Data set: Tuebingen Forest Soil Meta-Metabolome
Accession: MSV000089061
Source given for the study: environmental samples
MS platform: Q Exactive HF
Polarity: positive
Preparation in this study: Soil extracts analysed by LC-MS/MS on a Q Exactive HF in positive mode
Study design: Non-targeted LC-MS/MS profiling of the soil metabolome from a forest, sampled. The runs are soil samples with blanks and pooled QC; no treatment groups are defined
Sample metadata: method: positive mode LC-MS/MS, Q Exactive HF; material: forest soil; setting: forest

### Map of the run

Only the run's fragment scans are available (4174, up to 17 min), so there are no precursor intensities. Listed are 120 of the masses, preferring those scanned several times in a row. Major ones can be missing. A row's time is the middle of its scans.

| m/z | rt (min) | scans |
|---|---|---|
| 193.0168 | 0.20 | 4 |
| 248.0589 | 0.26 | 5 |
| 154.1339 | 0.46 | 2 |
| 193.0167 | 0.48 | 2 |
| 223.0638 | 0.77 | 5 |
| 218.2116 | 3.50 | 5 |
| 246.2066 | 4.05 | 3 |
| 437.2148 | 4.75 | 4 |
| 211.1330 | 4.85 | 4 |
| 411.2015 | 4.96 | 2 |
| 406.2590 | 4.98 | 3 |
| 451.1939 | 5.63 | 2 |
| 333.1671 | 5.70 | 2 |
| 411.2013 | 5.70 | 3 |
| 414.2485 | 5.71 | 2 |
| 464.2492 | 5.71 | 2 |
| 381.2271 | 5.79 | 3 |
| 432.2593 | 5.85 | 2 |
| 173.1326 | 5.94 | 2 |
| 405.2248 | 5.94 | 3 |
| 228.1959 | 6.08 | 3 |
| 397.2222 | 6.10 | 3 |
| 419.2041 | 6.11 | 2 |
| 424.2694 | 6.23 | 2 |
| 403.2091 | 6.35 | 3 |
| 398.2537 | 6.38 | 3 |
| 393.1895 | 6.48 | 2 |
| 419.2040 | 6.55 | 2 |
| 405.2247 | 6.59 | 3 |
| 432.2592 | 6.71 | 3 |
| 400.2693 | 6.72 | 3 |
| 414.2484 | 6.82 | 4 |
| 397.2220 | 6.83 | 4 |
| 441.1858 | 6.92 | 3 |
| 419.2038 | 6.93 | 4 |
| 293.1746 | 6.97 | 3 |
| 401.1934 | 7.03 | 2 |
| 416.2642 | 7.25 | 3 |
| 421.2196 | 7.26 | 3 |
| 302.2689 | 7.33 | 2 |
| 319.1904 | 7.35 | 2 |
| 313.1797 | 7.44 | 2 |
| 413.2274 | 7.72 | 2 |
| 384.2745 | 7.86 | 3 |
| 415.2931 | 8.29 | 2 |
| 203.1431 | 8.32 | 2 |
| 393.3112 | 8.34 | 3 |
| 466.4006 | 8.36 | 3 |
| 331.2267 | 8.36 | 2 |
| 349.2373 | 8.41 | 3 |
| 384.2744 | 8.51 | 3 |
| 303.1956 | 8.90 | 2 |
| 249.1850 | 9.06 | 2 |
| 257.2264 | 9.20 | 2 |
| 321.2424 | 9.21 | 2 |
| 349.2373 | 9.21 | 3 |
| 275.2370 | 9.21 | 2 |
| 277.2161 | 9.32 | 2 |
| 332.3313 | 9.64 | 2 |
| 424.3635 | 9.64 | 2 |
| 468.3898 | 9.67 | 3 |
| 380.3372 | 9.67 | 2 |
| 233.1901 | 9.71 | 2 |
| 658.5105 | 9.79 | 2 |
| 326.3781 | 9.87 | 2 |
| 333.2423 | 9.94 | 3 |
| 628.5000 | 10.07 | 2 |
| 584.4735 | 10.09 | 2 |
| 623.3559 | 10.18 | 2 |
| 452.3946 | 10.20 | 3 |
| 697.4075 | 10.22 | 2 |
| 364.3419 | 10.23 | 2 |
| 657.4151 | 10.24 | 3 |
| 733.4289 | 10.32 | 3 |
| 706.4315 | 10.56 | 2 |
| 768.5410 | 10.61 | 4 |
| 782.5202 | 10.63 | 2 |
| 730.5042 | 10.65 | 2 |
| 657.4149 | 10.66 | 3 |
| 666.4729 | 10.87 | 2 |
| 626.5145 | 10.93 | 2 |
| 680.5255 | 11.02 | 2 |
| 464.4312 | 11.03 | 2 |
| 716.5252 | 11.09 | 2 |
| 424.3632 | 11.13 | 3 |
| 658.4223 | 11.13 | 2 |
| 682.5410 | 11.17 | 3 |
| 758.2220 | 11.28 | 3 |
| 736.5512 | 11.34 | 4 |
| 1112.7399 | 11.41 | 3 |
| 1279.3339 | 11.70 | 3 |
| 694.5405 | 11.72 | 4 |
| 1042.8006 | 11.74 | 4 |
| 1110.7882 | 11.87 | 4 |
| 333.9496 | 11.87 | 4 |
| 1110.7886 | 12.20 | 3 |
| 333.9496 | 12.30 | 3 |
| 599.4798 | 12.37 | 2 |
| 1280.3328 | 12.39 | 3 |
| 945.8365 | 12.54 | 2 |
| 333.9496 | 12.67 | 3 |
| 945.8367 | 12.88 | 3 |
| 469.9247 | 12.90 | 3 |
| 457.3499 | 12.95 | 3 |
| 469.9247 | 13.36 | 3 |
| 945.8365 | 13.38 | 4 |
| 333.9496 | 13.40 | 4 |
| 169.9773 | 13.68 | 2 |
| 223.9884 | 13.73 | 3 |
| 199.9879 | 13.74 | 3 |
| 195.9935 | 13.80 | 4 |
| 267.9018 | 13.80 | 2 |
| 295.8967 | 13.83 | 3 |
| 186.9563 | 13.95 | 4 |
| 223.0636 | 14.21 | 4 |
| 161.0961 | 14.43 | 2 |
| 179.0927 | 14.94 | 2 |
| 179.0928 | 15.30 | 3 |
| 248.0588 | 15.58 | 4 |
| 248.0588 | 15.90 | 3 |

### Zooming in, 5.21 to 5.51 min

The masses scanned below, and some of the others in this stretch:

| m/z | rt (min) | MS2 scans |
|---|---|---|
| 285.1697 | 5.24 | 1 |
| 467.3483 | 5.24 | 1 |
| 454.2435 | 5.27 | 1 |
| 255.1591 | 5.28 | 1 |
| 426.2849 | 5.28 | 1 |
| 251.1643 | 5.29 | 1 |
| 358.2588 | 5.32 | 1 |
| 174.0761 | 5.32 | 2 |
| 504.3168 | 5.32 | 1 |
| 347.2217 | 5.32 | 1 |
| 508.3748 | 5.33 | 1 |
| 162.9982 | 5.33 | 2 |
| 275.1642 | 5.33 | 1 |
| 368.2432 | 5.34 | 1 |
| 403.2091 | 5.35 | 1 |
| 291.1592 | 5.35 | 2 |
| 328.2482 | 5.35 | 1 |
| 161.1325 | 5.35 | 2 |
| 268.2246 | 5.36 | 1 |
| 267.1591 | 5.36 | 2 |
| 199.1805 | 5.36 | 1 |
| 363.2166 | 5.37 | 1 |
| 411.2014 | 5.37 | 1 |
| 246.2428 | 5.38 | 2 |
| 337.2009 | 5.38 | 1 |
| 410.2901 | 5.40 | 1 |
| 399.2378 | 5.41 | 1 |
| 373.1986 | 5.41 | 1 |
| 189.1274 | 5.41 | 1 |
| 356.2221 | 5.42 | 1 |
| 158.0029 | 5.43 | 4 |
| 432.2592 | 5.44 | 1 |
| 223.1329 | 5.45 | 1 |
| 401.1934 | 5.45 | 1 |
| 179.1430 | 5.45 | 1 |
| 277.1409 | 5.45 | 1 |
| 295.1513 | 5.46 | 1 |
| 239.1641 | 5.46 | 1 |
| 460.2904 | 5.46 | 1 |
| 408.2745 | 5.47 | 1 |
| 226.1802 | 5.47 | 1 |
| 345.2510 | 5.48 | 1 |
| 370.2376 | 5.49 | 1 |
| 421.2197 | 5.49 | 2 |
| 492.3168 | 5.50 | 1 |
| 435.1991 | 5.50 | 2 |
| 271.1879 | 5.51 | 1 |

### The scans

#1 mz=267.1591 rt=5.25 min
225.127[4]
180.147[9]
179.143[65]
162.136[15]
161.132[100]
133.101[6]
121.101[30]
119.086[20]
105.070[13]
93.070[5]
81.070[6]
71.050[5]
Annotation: Ion C15H23O4+, likely [M+H]+ of C15H22O4; structure open.

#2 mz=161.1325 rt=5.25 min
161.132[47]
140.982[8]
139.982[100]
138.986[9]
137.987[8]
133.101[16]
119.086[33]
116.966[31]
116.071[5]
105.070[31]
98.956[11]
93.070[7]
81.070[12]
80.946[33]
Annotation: Assigned ions: 119.086 C9H11+, 105.070 C8H9+, 93.070 C7H9+, 81.070 C6H9+. Ion formula C12H17+; adduct and structure open. Some main peaks are unassigned, so the spectrum may be mixed.

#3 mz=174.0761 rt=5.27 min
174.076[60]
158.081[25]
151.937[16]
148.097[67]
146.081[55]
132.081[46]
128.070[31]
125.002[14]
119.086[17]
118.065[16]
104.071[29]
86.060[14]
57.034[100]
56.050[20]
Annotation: Fragment formulas: 146.081 C6H12NO3+, 128.070 C6H10NO2+, 104.071 C4H10NO2+, 86.060 C4H8NO+, 57.034 C3H5O+, 56.050 C3H6N+. Ion formula C7H12NO4+; adduct and structure open.

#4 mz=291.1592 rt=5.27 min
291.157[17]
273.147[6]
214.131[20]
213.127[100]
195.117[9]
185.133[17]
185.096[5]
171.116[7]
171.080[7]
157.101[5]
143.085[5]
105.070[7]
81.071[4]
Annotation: Ion C17H23O4+, likely [M+H]+ of C17H22O4; structure open.

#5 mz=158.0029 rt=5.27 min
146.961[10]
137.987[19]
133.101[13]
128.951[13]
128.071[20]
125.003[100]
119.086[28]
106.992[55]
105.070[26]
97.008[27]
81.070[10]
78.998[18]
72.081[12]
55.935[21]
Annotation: Unassigned.

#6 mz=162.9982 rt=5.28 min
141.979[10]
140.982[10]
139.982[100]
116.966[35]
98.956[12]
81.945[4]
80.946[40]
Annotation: Likely inorganic or metal-containing ion.

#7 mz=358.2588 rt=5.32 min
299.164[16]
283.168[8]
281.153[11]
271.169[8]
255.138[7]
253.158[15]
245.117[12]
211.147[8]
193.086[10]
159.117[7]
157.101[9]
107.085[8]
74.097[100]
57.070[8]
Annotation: Tentative composition C19H36NO5+.

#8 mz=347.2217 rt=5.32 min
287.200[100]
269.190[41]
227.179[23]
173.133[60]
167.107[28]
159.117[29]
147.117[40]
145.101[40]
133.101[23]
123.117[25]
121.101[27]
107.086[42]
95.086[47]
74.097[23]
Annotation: Fragment formulas: 287.200 C19H27O2+, 173.133 C13H17+, 95.086 C7H11+. Ion C21H31O4+, likely [M+H]+ of C21H30O4; structure open.
Ranked candidates for C21H30O4 [M+H]+:
- CC(=O)OC1CCC2(C)C(=CCC3C4CC(=O)OCC4(C)CCC32)C1 (7%)
- CC(=O)OC1CCC2(C)C3CCC4(C)C(=O)CCC4C3CC3OC32C1 (3%)
- not listed (90%)

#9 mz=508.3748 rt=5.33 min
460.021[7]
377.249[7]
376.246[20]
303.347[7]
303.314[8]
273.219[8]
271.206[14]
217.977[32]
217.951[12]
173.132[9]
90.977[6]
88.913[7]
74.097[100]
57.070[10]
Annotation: Ranked ion formulas (unconfirmed): C26H55NO6P+, score 0.10. Fragments with one fitting formula: 74.097 C4H12N+, 57.070 C4H9+.

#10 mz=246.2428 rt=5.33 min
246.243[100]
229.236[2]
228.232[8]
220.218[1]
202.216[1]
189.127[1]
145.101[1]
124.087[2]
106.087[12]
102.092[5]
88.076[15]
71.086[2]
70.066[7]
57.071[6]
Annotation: Peaks explained: 228.232 C14H30NO+, 71.086 C5H11+, 57.071 C4H9+. Ion formula C14H32NO2+; adduct and structure open.

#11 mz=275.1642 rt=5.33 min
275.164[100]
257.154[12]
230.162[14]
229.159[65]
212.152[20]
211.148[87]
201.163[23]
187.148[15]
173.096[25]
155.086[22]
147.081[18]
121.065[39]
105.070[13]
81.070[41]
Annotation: Assigned ions: 229.159 C16H21O+, 211.148 C16H19+, 201.163 C15H21+, 173.096 C12H13O+, 121.065 C8H9O+, 81.070 C6H9+. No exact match. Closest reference: 7-hydroxy-1,4a-dimethyl-9-oxo-7-propan-2-yl-2,3,4,4b,5,6,10,10a-octahydrophenanthrene-1-carboxylic acid, CC(C)C1(O)C=C2C(=O)CC3C(C)(C(=O)O)CCCC3(C)C2CC1 ([M+H-H2O]+ 317.2111), shifted by -42.0470 (-C3H6). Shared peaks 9, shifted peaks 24. Ion formula C17H23O3+. The link is tentative.

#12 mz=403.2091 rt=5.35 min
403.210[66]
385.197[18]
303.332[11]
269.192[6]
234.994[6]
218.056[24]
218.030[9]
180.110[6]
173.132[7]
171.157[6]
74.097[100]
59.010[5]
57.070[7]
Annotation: Ion formula C21H32NaO6+; adduct and structure open. This scan alone may not settle the call. Some main peaks are unassigned, so the spectrum may be mixed.

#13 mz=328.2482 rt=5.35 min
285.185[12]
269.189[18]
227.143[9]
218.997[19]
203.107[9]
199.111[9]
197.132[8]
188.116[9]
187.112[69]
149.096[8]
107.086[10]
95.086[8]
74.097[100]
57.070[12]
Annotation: Peaks explained: 74.097 C4H12N+, 57.070 C4H9+. Tentative composition C18H34NO4+.

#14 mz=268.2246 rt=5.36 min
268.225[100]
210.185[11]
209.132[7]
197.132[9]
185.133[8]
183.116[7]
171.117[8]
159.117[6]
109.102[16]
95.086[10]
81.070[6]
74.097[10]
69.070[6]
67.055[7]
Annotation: Ion formula C14H31NNaO2+; adduct and structure open. This ion alone may not settle the call.

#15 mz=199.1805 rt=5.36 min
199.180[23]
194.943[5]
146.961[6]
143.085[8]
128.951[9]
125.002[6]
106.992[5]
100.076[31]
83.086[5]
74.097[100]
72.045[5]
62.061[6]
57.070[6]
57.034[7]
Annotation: Assigned product ions: 100.076 C5H10NO+, 74.097 C4H12N+. Ion C11H23N2O+, likely [M+H]+ of C11H22N2O; structure open.
Ranked candidates for C11H22N2O [M+H]+:
- 3-cyclohexyl-1,1-diethylurea, CCN(CC)C(=O)NC1CCCCC1 (45%)
- not listed (55%)

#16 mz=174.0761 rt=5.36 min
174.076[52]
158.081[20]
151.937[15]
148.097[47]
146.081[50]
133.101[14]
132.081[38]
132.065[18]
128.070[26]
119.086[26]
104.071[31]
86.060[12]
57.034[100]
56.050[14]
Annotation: Fragment formulas: 146.081 C6H12NO3+, 57.034 C3H5O+. Ion formula C7H12NO4+; adduct and structure open.

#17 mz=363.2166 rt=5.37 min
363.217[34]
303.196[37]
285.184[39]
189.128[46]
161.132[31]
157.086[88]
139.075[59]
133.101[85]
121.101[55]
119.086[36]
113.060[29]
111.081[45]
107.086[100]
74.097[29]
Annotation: Fragment formulas: 157.086 C8H13O3+, 107.086 C8H11+. Ion C21H31O5+, likely [M+H]+ of C21H30O5; structure open.

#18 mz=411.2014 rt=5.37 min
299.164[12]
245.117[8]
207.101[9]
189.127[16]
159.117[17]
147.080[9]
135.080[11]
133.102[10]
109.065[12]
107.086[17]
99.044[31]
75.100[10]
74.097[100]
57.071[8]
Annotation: Fragments: 299.164 C19H23O3+, 189.127 C13H17O+, 159.117 C12H15+, 109.065 C7H9O+, 107.086 C8H11+, 99.044 C5H7O2+. Tentative composition C21H31O8+.

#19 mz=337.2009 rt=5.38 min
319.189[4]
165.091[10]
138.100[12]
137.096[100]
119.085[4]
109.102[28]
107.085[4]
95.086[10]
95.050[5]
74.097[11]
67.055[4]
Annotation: Assigned product ions: 165.091 C10H13O2+, 137.096 C9H13O+, 109.102 C8H13+, 95.086 C7H11+. Ion C19H29O5+, likely [M+H]+ of C19H28O5; structure open.

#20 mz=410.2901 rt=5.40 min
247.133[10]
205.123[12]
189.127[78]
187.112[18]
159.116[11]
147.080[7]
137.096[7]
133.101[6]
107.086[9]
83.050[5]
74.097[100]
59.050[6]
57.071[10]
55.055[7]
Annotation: Fragments: 189.127 C13H17O+, 187.112 C13H15O+, 74.097 C4H12N+. Tentative composition C23H40NO5+.

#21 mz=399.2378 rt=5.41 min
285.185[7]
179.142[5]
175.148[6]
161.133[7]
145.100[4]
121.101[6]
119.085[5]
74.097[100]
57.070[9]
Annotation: Tentative composition C21H35O7+. This ion alone may not settle the call. Some main peaks are unassigned, so the spectrum may be mixed.

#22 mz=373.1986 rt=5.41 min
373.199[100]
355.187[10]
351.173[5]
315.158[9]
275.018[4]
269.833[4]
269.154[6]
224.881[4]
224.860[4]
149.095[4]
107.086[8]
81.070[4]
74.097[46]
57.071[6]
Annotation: Ion formula C20H30NaO5+; adduct and structure open. This scan alone may not settle the call.

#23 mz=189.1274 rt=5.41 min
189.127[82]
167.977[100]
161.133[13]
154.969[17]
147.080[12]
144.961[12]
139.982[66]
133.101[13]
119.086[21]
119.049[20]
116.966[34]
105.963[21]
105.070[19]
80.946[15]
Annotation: Fragment formulas: 119.086 C9H11+, 119.049 C8H7O+. Tentative composition C13H17O+. Some main peaks are unassigned, so the spectrum may be mixed.

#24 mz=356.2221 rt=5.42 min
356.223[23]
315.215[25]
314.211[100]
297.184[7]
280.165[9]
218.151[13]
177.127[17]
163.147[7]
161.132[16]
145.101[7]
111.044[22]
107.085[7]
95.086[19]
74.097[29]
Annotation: Assigned ions: 111.044 C6H7O2+, 95.086 C7H11+, 74.097 C4H12N+. Tentative composition C22H30NO3+.

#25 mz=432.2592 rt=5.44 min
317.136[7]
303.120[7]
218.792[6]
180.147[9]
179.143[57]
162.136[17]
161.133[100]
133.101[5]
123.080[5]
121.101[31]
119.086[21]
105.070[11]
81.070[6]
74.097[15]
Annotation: Assigned product ions: 179.143 C12H19O+, 161.133 C12H17+, 123.080 C8H11O+, 119.086 C9H11+, 105.070 C8H9+, 81.070 C6H9+. Tentative composition C21H38NO8+.

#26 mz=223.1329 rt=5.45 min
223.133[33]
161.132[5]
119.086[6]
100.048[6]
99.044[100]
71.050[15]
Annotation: Assigned ions: 119.086 C9H11+, 99.044 C5H7O2+, 71.050 C4H7O+. Ion formula C13H19O3+; adduct and structure open.

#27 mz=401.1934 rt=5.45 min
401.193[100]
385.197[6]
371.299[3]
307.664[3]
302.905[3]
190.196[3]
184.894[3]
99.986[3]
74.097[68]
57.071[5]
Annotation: Ion formula C21H30NaO6+; adduct and structure open. This ion alone may not settle the call.

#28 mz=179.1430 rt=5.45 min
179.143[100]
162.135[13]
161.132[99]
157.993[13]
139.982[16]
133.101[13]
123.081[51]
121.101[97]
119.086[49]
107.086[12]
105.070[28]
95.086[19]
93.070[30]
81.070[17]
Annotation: Fragments: 161.132 C12H17+, 123.081 C8H11O+, 119.086 C9H11+. Ion formula C12H19O+; adduct and structure open.

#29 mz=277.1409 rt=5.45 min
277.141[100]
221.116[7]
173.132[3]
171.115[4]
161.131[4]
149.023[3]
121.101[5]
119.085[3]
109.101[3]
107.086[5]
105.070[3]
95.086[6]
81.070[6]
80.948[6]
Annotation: Fragment formulas: 221.116 C11H18NaO3+, 107.086 C8H11+, 95.086 C7H11+, 81.070 C6H9+. Tentative composition C14H22NaO4+.

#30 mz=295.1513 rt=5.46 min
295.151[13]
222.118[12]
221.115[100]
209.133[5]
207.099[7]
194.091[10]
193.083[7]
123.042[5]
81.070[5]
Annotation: Tentative composition C14H24NaO5+. This spectrum alone may not be enough to confirm it.

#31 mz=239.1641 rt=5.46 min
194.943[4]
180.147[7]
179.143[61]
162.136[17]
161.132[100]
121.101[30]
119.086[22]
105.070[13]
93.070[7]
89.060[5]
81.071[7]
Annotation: Assigned product ions: 179.143 C12H19O+, 161.132 C12H17+, 119.086 C9H11+. Ion C14H23O3+, likely [M+H]+ of C14H22O3; structure open.

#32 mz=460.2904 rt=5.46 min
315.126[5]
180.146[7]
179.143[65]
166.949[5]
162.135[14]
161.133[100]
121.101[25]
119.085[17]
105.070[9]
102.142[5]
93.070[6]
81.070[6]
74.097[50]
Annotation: Fragments with one fitting formula: 161.133 C12H17+, 105.070 C8H9+, 81.070 C6H9+, 74.097 C4H12N+.

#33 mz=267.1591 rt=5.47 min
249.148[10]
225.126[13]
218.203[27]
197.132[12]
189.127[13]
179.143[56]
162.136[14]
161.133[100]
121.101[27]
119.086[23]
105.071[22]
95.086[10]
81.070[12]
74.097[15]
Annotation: Peaks explained: 179.143 C12H19O+, 161.133 C12H17+. Ion formula C15H23O4+; adduct and structure open.

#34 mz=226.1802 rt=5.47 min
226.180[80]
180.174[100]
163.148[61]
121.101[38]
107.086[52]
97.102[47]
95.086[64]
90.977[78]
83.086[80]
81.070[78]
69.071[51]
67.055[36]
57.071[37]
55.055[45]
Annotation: Assigned ions: 180.174 C12H22N+, 95.086 C7H11+, 83.086 C6H11+, 81.070 C6H9+. Tentative composition C13H24NO2+.

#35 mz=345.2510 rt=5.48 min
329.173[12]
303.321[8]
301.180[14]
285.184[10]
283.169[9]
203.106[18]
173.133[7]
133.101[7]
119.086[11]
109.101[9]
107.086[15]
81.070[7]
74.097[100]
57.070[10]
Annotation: Fragments with one fitting formula: 119.086 C9H11+, 109.101 C8H13+, 107.086 C8H11+, 74.097 C4H12N+, 57.070 C4H9+.

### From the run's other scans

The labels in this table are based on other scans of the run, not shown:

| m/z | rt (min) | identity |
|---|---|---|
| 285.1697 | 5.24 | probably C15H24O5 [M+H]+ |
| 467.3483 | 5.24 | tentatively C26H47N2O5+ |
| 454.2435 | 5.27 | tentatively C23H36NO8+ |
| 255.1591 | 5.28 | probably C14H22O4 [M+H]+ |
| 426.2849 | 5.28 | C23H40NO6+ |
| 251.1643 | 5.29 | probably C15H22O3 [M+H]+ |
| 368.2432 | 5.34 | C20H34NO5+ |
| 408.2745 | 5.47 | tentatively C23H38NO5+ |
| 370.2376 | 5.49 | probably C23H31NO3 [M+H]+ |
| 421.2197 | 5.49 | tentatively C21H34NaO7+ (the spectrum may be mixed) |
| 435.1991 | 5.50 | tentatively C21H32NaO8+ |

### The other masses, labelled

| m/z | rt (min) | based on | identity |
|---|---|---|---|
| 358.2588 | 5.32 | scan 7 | tentatively C19H36NO5+ |
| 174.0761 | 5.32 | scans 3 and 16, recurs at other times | C7H12NO4+ (perhaps background, or a peak's tail) |
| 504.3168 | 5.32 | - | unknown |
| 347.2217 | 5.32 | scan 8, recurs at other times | probably C21H30O4 [M+H]+ (perhaps background, or a peak's tail) |
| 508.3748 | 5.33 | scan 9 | unknown |
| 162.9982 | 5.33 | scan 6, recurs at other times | probably an inorganic or metal-containing ion (perhaps background, or a peak's tail) |
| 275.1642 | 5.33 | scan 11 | C17H23O3+ |
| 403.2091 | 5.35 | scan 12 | probably C21H32NaO6+ (the spectrum may be mixed) |
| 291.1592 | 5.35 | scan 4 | probably C17H22O4 [M+H]+ |
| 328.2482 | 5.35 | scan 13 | tentatively C18H34NO4+ |
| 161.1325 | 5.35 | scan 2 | probably C12H17+ (the spectrum may be mixed) |
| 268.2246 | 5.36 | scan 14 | probably C14H31NNaO2+ |
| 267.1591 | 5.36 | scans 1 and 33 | probably C15H22O4 [M+H]+ |
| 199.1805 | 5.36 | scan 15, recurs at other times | probably C11H22N2O [M+H]+ (perhaps background, or a peak's tail) |
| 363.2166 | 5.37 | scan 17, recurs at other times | probably C21H30O5 [M+H]+ (perhaps background, or a peak's tail) |
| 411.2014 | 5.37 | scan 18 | tentatively C21H31O8+ |
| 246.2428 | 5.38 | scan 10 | C14H32NO2+ |
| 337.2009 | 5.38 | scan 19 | probably C19H28O5 [M+H]+ |
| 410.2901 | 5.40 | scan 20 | tentatively C23H40NO5+ |
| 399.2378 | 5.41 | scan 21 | tentatively C21H35O7+ (the spectrum may be mixed) |
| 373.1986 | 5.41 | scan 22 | probably C20H30NaO5+ |
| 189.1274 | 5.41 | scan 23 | tentatively C13H17O+ (the spectrum may be mixed) |
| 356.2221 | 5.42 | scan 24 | tentatively C22H30NO3+ |
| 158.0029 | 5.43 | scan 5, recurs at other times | unknown (perhaps background, or a peak's tail) |
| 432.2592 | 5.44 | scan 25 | tentatively C21H38NO8+ |
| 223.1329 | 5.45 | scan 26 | C13H19O3+ |
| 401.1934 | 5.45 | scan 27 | probably C21H30NaO6+ |
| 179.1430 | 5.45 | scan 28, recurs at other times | C12H19O+ (perhaps background, or a peak's tail) |
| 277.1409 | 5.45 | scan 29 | tentatively C14H22NaO4+ |
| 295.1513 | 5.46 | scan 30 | tentatively C14H24NaO5+ |
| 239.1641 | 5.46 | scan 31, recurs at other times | probably C14H22O3 [M+H]+ (perhaps background, or a peak's tail) |
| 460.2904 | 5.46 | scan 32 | unknown |
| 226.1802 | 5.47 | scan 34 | tentatively C13H24NO2+ |
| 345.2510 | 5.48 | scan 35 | unknown |
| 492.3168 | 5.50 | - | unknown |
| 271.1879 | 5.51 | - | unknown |